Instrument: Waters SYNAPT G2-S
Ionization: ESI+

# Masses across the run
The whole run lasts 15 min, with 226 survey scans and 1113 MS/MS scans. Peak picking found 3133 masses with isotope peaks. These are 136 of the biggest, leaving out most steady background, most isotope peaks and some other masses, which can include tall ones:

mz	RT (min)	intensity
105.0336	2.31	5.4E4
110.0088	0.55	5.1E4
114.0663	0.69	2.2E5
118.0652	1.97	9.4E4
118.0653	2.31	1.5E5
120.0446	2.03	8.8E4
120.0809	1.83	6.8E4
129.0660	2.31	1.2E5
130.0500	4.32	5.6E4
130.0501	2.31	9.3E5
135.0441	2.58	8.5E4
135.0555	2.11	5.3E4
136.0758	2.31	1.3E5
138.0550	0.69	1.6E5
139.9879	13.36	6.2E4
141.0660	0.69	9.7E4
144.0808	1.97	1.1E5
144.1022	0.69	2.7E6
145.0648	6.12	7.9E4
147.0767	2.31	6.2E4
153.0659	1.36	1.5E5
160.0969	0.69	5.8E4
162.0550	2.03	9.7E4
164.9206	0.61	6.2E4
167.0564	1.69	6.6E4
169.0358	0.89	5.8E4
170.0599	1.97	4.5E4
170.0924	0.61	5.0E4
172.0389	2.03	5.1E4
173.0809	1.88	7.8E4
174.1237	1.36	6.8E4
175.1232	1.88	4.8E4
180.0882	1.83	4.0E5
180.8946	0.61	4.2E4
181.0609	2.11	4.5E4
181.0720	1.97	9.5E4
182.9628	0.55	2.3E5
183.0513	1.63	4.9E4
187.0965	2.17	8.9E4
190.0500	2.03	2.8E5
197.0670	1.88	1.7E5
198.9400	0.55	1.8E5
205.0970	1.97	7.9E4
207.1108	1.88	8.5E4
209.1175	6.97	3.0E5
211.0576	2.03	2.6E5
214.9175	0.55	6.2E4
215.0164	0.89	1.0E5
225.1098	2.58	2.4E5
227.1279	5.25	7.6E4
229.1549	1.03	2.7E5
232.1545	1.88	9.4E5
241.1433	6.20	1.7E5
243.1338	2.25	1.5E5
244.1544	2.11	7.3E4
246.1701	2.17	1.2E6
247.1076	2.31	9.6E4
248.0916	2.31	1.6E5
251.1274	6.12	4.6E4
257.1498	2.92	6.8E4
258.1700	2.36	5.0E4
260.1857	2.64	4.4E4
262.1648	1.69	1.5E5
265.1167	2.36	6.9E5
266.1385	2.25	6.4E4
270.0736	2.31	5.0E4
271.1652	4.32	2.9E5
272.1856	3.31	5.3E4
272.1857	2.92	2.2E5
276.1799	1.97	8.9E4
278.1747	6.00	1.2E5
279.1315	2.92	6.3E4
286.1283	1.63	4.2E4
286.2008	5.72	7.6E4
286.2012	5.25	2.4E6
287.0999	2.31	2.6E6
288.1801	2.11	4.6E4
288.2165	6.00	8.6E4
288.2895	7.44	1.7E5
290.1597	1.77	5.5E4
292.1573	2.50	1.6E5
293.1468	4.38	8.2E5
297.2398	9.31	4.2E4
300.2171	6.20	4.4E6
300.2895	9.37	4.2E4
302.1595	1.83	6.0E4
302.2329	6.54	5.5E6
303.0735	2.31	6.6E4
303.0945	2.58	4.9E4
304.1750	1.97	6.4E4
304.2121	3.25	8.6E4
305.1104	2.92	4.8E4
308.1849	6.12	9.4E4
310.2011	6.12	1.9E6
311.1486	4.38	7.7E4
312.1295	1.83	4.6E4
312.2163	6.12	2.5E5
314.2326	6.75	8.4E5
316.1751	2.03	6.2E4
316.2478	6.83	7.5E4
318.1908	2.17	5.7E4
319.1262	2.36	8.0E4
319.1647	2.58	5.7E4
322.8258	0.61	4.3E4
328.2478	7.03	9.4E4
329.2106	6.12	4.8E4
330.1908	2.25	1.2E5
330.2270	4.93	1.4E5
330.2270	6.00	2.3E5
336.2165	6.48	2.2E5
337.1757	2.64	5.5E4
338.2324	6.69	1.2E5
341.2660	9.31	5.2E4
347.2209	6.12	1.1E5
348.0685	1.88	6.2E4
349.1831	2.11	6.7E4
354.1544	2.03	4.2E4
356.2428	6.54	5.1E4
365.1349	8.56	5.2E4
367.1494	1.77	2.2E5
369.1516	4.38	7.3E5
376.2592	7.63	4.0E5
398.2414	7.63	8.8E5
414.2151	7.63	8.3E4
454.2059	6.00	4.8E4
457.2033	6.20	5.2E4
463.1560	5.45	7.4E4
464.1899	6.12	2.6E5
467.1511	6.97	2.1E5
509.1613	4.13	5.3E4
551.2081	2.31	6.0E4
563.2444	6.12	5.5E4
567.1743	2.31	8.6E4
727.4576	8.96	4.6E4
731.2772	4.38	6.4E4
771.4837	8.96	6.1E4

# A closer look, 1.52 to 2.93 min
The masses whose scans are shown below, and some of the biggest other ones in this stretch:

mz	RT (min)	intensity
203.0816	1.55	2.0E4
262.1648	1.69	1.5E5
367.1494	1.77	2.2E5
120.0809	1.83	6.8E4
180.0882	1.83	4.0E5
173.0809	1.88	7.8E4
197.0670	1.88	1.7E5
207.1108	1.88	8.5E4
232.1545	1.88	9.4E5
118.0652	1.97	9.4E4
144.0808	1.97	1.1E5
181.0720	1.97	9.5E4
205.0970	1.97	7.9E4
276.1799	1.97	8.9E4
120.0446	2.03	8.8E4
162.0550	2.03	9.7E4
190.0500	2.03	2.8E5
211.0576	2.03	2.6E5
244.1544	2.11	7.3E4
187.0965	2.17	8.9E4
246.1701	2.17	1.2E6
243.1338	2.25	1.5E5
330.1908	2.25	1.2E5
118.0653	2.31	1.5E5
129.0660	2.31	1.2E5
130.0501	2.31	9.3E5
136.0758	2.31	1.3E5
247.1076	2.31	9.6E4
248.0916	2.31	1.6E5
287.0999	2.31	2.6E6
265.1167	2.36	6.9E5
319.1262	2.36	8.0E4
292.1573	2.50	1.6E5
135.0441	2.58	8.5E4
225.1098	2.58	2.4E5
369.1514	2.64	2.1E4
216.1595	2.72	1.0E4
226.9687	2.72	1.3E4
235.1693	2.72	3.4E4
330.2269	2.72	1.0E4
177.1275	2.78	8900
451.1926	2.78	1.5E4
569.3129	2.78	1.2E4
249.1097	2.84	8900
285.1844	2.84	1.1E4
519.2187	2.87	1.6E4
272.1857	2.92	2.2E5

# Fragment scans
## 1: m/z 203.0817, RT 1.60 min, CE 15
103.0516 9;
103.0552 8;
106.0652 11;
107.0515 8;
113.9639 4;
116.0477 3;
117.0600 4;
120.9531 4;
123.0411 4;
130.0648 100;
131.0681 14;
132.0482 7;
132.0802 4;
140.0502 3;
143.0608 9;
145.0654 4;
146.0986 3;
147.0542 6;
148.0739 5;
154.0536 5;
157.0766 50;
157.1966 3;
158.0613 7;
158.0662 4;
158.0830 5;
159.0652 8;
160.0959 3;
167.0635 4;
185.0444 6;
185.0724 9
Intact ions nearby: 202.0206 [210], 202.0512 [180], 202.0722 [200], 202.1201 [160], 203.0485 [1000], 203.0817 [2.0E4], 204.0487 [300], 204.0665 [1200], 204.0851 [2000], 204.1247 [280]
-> Ion C11H11N2O2+, likely [M+H]+ of C11H10N2O2; structure open. Confidence 0.83.
Structure candidates for C11H10N2O2 [M+H]+, most likely first: Vasicinone, O=c1c2ccccc2nc2n1CCC2O (0.07); Imino-tryptophan, N=C(Cc1c[nH]c2ccccc12)C(=O)O (0.06); other (0.87)
Peaks: 103.0516: C3H7N2O2+; 103.0552: C8H7+; 106.0652: C7H8N+; 130.0648: C9H8N+; 143.0608: C9H7N2+; 145.0654: C10H9O+; 147.0542: C8H7N2O+; 157.0766: C10H9N2+; 158.0613: C10H8NO+; 185.0724: C11H9N2O+

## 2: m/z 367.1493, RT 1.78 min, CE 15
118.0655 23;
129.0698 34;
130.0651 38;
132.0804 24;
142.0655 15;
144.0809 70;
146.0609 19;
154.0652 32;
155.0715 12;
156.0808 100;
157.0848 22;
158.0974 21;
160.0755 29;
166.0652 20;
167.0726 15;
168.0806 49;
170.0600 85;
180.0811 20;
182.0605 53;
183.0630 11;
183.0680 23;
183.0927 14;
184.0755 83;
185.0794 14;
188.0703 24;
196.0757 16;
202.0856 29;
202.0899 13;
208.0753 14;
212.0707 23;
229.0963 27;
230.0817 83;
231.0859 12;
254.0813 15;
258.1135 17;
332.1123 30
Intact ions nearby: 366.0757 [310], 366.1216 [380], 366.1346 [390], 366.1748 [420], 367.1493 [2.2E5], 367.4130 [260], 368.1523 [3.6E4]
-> Formula C17H22N2O7, ion [M+H]+. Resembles 1-beta-D-Glucopyranosyl-L-tryptophan (NC(Cc1cn(C2OC(CO)C(O)C(O)C2O)c2ccccc12)C(=O)O) but not peak for peak; possibly an isomer.
Peaks: 118.0655: C8H8N+; 129.0698: C10H9+; 130.0651: C9H8N+; 132.0804: C9H10N+; 144.0809: C10H10N+; 146.0609: C9H8NO+; 156.0808: C11H10N+; 158.0974: C11H12N+; 160.0755: C10H10NO+; 166.0652: C12H8N+; 168.0806: C12H10N+; 170.0600: C11H8NO+; 180.0811: C13H10N+; 182.0605: C12H8NO+; 183.0927: C12H11N2+; 184.0755: C12H10NO+; 188.0703: C11H10NO2+; 196.0757: C13H10NO+; 202.0856: C12H12NO2+; 208.0753: C14H10NO+; 229.0963: C13H13N2O2+; 230.0817: C13H12NO3+; 258.1135: C15H16NO3+; 332.1123: C17H18NO6+

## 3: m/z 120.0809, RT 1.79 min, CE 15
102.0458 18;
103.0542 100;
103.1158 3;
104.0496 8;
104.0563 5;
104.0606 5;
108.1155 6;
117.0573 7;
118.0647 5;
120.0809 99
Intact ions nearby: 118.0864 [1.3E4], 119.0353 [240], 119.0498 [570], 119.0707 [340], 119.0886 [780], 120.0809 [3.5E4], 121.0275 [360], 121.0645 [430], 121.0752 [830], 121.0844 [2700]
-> Composition C8H10N+; not identified further. Confidence 1.00.
Peaks: 103.0542: C8H7+; 104.0496: C7H6N+; 120.0809: C8H10N+ precursor

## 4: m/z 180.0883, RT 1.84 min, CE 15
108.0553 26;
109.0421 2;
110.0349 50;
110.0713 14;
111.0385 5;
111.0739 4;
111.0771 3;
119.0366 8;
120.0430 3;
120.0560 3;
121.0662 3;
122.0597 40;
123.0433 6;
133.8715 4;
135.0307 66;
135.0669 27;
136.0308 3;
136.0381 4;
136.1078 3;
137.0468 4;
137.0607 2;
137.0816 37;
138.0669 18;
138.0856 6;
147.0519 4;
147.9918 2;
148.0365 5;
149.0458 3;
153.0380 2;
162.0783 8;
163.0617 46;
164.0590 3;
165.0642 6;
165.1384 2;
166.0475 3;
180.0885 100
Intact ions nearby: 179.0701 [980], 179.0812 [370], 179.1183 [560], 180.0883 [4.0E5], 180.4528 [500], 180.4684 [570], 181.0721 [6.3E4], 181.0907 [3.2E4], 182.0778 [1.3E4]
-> Composition C7H10N5O+; not identified further. Confidence 1.00.
Peaks: 108.0553: C5H6N3+; 110.0349: C4H4N3O+; 110.0713: C5H8N3+; 120.0560: C6H6N3+; 135.0307: C5H3N4O+; 135.0669: C6H7N4+; 137.0468: C5H5N4O+; 137.0816: C6H9N4+; 138.0669: C6H8N3O+; 149.0458: C6H5N4O+; 162.0783: C7H8N5+; 163.0617: C7H7N4O+; 180.0885: C7H10N5O+ precursor

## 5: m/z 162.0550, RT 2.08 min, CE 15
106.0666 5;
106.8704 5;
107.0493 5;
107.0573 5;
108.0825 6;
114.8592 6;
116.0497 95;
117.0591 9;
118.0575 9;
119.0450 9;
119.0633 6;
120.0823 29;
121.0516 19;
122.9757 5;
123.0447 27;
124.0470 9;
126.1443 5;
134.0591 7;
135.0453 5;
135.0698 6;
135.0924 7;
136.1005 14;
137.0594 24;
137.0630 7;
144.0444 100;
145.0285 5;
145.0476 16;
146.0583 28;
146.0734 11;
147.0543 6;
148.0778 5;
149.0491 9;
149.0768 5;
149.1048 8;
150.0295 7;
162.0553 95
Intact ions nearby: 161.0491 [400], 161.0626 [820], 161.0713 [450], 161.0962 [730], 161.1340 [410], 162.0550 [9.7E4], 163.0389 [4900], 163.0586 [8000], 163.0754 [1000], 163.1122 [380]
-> Composition C9H8NO2+; not identified further. Possibly formed in the source. Confidence 0.99.
Peaks: 106.0666: C7H8N+; 107.0493: C7H7O+; 116.0497: C8H6N+; 123.0447: C7H7O2+; 134.0591: C8H8NO+; 135.0453: C8H7O2+; 144.0444: C9H6NO+; 145.0285: C9H5O2+; 162.0553: C9H8NO2+ precursor

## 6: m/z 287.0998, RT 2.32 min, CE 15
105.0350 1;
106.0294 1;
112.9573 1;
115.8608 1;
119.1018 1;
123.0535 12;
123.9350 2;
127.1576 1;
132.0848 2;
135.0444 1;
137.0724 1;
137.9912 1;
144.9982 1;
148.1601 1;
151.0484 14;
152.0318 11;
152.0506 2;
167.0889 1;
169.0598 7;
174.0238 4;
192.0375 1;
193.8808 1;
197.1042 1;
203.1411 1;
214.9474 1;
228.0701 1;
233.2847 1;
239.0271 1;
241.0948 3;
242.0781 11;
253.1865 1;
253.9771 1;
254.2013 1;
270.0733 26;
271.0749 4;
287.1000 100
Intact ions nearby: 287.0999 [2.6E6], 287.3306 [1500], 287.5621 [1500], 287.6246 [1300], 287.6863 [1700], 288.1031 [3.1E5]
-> Best structure, with high confidence: Phenylacetylglutamine, NC(=O)CCC(NC(=O)Cc1ccccc1)C(=O)O (C13H16N2O4, [M+Na]+). Confidence 0.90.
Structure candidates for C13H16N2O4 [M+Na]+, most likely first: Phenylacetylglutamine, NC(=O)CCC(NC(=O)Cc1ccccc1)C(=O)O (0.90); other (0.10)
Peaks: 123.0535: C4H8N2NaO+; 135.0444: C8H7O2+; 151.0484: C5H8N2NaO2+; 152.0318: C5H7NNaO3+; 197.1042: C11H14N2Na+; 241.0948: C12H14N2NaO2+; 242.0781: C12H13NNaO3+; 270.0733: C13H13NNaO4+; 287.1000: C13H16N2NaO4+ precursor

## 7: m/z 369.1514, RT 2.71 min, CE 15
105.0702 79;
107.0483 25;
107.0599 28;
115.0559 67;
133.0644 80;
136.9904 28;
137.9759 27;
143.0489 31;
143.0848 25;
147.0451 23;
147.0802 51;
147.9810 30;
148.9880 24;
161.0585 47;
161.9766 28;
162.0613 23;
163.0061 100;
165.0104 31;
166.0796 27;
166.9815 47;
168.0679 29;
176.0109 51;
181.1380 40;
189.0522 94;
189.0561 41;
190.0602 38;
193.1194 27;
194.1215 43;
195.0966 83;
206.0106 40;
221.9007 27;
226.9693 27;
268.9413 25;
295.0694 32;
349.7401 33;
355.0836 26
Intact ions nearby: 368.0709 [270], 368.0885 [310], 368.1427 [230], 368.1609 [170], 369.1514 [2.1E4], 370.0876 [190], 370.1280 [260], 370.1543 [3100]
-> Best ion formula, uncertain: C16H26NaO8+. A better scan would help confirm this. Some main peaks are unassigned, so the spectrum may be mixed.

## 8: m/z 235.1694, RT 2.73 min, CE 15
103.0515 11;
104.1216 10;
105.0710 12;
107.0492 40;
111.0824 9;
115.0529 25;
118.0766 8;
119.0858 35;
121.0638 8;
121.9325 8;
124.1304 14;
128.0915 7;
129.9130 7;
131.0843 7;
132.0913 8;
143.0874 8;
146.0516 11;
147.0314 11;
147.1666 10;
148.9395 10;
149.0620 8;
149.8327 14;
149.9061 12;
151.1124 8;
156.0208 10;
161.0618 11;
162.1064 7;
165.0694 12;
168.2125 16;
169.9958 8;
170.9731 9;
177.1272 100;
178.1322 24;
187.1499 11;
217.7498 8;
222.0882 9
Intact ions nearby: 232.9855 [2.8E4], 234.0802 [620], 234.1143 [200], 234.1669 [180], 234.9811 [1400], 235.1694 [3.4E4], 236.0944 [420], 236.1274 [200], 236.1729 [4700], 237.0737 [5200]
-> Composition C15H23O2+; not identified further. Confidence 0.96.
Structure candidates for C15H22O2 [M+H]+, most likely first: Curcumenone, CC(=O)CCC1C2CC(=C(C)C)C(=O)CC12C (0.14); axinysone B, CC1CCC(O)C2=CC(=O)C3C(C3(C)C)C21C (0.05); other (0.81)
Peaks: 105.0710: C8H9+; 107.0492: C7H7O+; 119.0858: C9H11+; 121.0638: C8H9O+; 131.0843: C10H11+; 151.1124: C10H15O+; 177.1272: C12H17O+; 187.1499: C14H19+

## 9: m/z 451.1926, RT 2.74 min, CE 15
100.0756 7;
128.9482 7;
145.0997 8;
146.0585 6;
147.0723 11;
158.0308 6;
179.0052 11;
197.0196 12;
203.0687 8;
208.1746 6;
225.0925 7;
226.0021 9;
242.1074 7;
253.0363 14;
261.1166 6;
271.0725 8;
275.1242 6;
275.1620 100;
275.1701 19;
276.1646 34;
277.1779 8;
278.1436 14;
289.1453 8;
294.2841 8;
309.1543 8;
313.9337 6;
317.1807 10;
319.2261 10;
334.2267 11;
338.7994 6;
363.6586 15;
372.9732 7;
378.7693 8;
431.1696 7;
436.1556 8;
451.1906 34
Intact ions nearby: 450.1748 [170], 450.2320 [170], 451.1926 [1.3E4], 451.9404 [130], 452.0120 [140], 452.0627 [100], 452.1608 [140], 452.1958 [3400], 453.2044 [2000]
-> Ion C21H32NaO9+, likely [M+Na]+ of C21H32O9; structure open. A better scan would help confirm this. Confidence 0.91.
Peaks: 225.0925: C15H13O2+; 253.0363: C11H9O7+; 275.1242: C14H20NaO4+; 275.1620: C15H24NaO3+; 289.1453: C17H21O4+; 309.1543: C13H25O8+; 451.1906: C21H32NaO9+ precursor

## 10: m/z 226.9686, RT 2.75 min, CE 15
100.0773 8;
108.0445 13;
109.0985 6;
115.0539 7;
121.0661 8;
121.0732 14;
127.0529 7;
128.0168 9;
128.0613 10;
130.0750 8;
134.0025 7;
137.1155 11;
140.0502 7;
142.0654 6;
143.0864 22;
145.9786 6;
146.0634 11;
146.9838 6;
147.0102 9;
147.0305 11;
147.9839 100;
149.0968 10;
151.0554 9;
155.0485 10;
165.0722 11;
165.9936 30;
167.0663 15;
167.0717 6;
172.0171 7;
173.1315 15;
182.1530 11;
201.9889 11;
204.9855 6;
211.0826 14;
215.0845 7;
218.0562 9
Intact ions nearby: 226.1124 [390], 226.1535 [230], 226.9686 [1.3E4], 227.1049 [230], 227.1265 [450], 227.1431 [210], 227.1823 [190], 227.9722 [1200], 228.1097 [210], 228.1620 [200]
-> Unknown.

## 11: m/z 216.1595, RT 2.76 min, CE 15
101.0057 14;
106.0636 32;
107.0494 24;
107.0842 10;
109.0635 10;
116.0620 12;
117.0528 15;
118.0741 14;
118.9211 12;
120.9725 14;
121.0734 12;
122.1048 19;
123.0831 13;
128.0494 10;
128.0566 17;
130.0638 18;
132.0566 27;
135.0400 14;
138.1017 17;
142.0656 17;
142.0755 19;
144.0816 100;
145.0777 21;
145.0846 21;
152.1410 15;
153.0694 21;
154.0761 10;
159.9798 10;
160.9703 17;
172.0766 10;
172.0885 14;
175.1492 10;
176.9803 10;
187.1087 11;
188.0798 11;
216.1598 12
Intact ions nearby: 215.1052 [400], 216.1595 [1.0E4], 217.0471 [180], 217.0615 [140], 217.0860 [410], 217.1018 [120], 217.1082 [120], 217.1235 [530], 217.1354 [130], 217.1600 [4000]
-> No confident match or formula.

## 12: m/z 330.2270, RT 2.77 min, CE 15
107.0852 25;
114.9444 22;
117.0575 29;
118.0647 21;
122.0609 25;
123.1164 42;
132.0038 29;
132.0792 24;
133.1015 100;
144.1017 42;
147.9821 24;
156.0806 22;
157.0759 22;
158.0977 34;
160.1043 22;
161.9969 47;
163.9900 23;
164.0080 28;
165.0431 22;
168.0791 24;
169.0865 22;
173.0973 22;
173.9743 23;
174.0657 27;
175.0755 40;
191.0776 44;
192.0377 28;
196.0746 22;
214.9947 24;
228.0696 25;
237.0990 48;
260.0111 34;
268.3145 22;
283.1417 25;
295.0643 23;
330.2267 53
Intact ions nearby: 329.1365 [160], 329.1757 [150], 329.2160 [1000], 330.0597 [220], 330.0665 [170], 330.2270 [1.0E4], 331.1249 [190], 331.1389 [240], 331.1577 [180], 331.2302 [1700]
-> By mass alone: 158.0977 C11H12N+, 133.1015 C10H13+.

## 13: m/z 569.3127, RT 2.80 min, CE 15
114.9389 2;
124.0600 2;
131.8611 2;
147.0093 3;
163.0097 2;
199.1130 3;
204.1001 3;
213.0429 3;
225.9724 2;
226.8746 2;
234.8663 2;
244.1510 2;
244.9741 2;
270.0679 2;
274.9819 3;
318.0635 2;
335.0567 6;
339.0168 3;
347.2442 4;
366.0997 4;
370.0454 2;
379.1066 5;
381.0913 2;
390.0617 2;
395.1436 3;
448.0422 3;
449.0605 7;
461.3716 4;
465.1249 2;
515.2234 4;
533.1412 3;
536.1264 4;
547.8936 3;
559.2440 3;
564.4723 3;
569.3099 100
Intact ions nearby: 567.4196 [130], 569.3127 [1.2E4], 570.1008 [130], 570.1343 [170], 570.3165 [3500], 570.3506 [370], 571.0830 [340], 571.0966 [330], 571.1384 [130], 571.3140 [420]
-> Best ion formula, uncertain: C24H50NaO13+. Another ion of the same compound would help confirm this.

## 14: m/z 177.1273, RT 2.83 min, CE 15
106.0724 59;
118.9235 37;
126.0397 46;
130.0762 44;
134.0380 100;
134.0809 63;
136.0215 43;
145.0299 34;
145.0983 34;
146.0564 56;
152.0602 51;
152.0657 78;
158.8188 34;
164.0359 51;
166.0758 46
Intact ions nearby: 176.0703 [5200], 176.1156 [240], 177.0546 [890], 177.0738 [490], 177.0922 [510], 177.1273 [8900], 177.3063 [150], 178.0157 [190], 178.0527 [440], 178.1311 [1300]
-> Elutes with scan 8, which has this ion among its fragments, so it may be a piece formed before the scan. Without that clue: Composition C12H17O+; not identified further. Possibly formed in the source. Some main peaks are unassigned, so the spectrum may be mixed.

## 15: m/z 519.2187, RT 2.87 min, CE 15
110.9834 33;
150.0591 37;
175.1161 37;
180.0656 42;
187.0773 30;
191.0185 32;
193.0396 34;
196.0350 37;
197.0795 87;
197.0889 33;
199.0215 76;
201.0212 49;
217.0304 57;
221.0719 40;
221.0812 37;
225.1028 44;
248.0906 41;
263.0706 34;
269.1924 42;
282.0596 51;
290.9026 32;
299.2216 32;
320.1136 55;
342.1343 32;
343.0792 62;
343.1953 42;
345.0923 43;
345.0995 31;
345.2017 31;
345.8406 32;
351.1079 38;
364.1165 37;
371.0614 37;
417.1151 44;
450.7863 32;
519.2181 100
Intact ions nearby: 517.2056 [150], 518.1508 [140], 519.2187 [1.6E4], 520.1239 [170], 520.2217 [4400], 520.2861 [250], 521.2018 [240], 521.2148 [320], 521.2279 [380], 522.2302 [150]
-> Best ion formula, uncertain: C25H36NaO10+. A better scan would help confirm this. Confidence 0.80.
Peaks: 191.0185: C6H7O7+; 199.0215: C6H8NaO6+; 221.0812: C12H13O4+; 263.0706: C17H11O3+; 269.1924: C19H25O+; 343.0792: C16H16NaO7+; 343.1953: C14H31O9+; 345.0923: C16H18NaO7+; 345.2017: C19H30NaO4+; 417.1151: C19H22NaO9+; 519.2181: C25H36NaO10+ precursor

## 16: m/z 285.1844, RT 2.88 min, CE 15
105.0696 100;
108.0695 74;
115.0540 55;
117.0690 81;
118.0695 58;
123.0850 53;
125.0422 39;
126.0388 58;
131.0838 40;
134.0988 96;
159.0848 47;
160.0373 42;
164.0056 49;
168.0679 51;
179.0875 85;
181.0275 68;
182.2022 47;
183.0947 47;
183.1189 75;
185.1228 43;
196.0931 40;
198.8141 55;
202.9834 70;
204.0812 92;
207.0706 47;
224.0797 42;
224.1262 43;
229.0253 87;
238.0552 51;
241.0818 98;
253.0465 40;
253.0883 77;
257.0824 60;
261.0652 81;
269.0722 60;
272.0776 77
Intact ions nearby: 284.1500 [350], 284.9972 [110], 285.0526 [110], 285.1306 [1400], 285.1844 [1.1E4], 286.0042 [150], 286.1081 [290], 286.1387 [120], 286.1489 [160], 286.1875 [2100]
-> Best ion formula, uncertain: C19H25O2+. Some main peaks are unassigned, so the spectrum may be mixed.

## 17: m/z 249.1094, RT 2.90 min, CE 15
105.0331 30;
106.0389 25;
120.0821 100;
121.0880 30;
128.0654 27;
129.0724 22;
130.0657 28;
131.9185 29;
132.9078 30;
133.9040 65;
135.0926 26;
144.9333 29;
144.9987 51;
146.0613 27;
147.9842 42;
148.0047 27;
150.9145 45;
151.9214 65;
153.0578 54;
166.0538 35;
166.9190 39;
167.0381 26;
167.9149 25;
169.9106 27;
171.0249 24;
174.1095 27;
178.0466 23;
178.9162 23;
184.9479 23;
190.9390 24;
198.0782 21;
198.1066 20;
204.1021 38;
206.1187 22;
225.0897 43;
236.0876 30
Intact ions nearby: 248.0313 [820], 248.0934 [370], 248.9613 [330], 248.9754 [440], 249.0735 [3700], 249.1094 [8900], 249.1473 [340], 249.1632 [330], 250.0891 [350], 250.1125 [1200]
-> Unassigned.

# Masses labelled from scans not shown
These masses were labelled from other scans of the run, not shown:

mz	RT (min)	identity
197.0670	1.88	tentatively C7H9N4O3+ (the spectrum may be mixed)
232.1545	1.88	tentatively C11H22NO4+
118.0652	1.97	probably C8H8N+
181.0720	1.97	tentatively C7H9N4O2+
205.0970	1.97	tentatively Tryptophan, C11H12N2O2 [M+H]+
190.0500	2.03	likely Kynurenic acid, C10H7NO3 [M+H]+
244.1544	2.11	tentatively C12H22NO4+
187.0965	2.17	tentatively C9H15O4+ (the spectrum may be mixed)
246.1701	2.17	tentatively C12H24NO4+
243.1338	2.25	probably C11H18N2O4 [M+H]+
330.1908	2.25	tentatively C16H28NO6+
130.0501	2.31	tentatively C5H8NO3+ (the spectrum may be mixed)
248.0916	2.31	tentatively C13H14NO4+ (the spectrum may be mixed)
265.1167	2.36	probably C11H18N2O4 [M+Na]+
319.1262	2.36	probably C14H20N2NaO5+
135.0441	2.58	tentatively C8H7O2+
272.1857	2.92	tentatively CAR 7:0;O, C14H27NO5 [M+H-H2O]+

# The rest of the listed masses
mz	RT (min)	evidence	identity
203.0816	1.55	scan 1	probably C11H10N2O2 [M+H]+
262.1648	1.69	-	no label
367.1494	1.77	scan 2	tentatively 1-beta-D-Glucopyranosyl-L-tryptophan or an isomer, C17H22N2O7 [M+H]+
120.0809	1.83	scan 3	C8H10N+
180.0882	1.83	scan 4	C7H10N5O+
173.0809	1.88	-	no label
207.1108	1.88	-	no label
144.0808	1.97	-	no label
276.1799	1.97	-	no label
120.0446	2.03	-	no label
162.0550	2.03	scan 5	C9H8NO2+
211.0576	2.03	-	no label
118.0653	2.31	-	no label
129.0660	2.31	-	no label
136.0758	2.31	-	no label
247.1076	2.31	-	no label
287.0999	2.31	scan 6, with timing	Phenylacetylglutamine, C13H16N2O4 [M+Na]+, though it may just be [M+2Na-H]+ of the molecule that gives 243.1338 (C11H18N2O4)
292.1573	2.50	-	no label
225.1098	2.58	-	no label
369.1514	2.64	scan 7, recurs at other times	tentatively C16H26NaO8+ (the spectrum may be mixed) (perhaps background, or a peak's tail)
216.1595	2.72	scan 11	no label
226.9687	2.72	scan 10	no label
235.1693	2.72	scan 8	C15H23O2+
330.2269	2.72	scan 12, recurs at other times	no label (perhaps background, or a peak's tail)
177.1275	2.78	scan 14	probably C12H17O+ (the spectrum may be mixed)
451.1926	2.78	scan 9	probably C21H32O9 [M+Na]+
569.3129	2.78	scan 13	tentatively C24H50NaO13+
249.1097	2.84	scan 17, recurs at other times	no label (perhaps background, or a peak's tail)
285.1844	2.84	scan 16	tentatively C19H25O2+ (the spectrum may be mixed)
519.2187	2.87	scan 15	tentatively C25H36NaO10+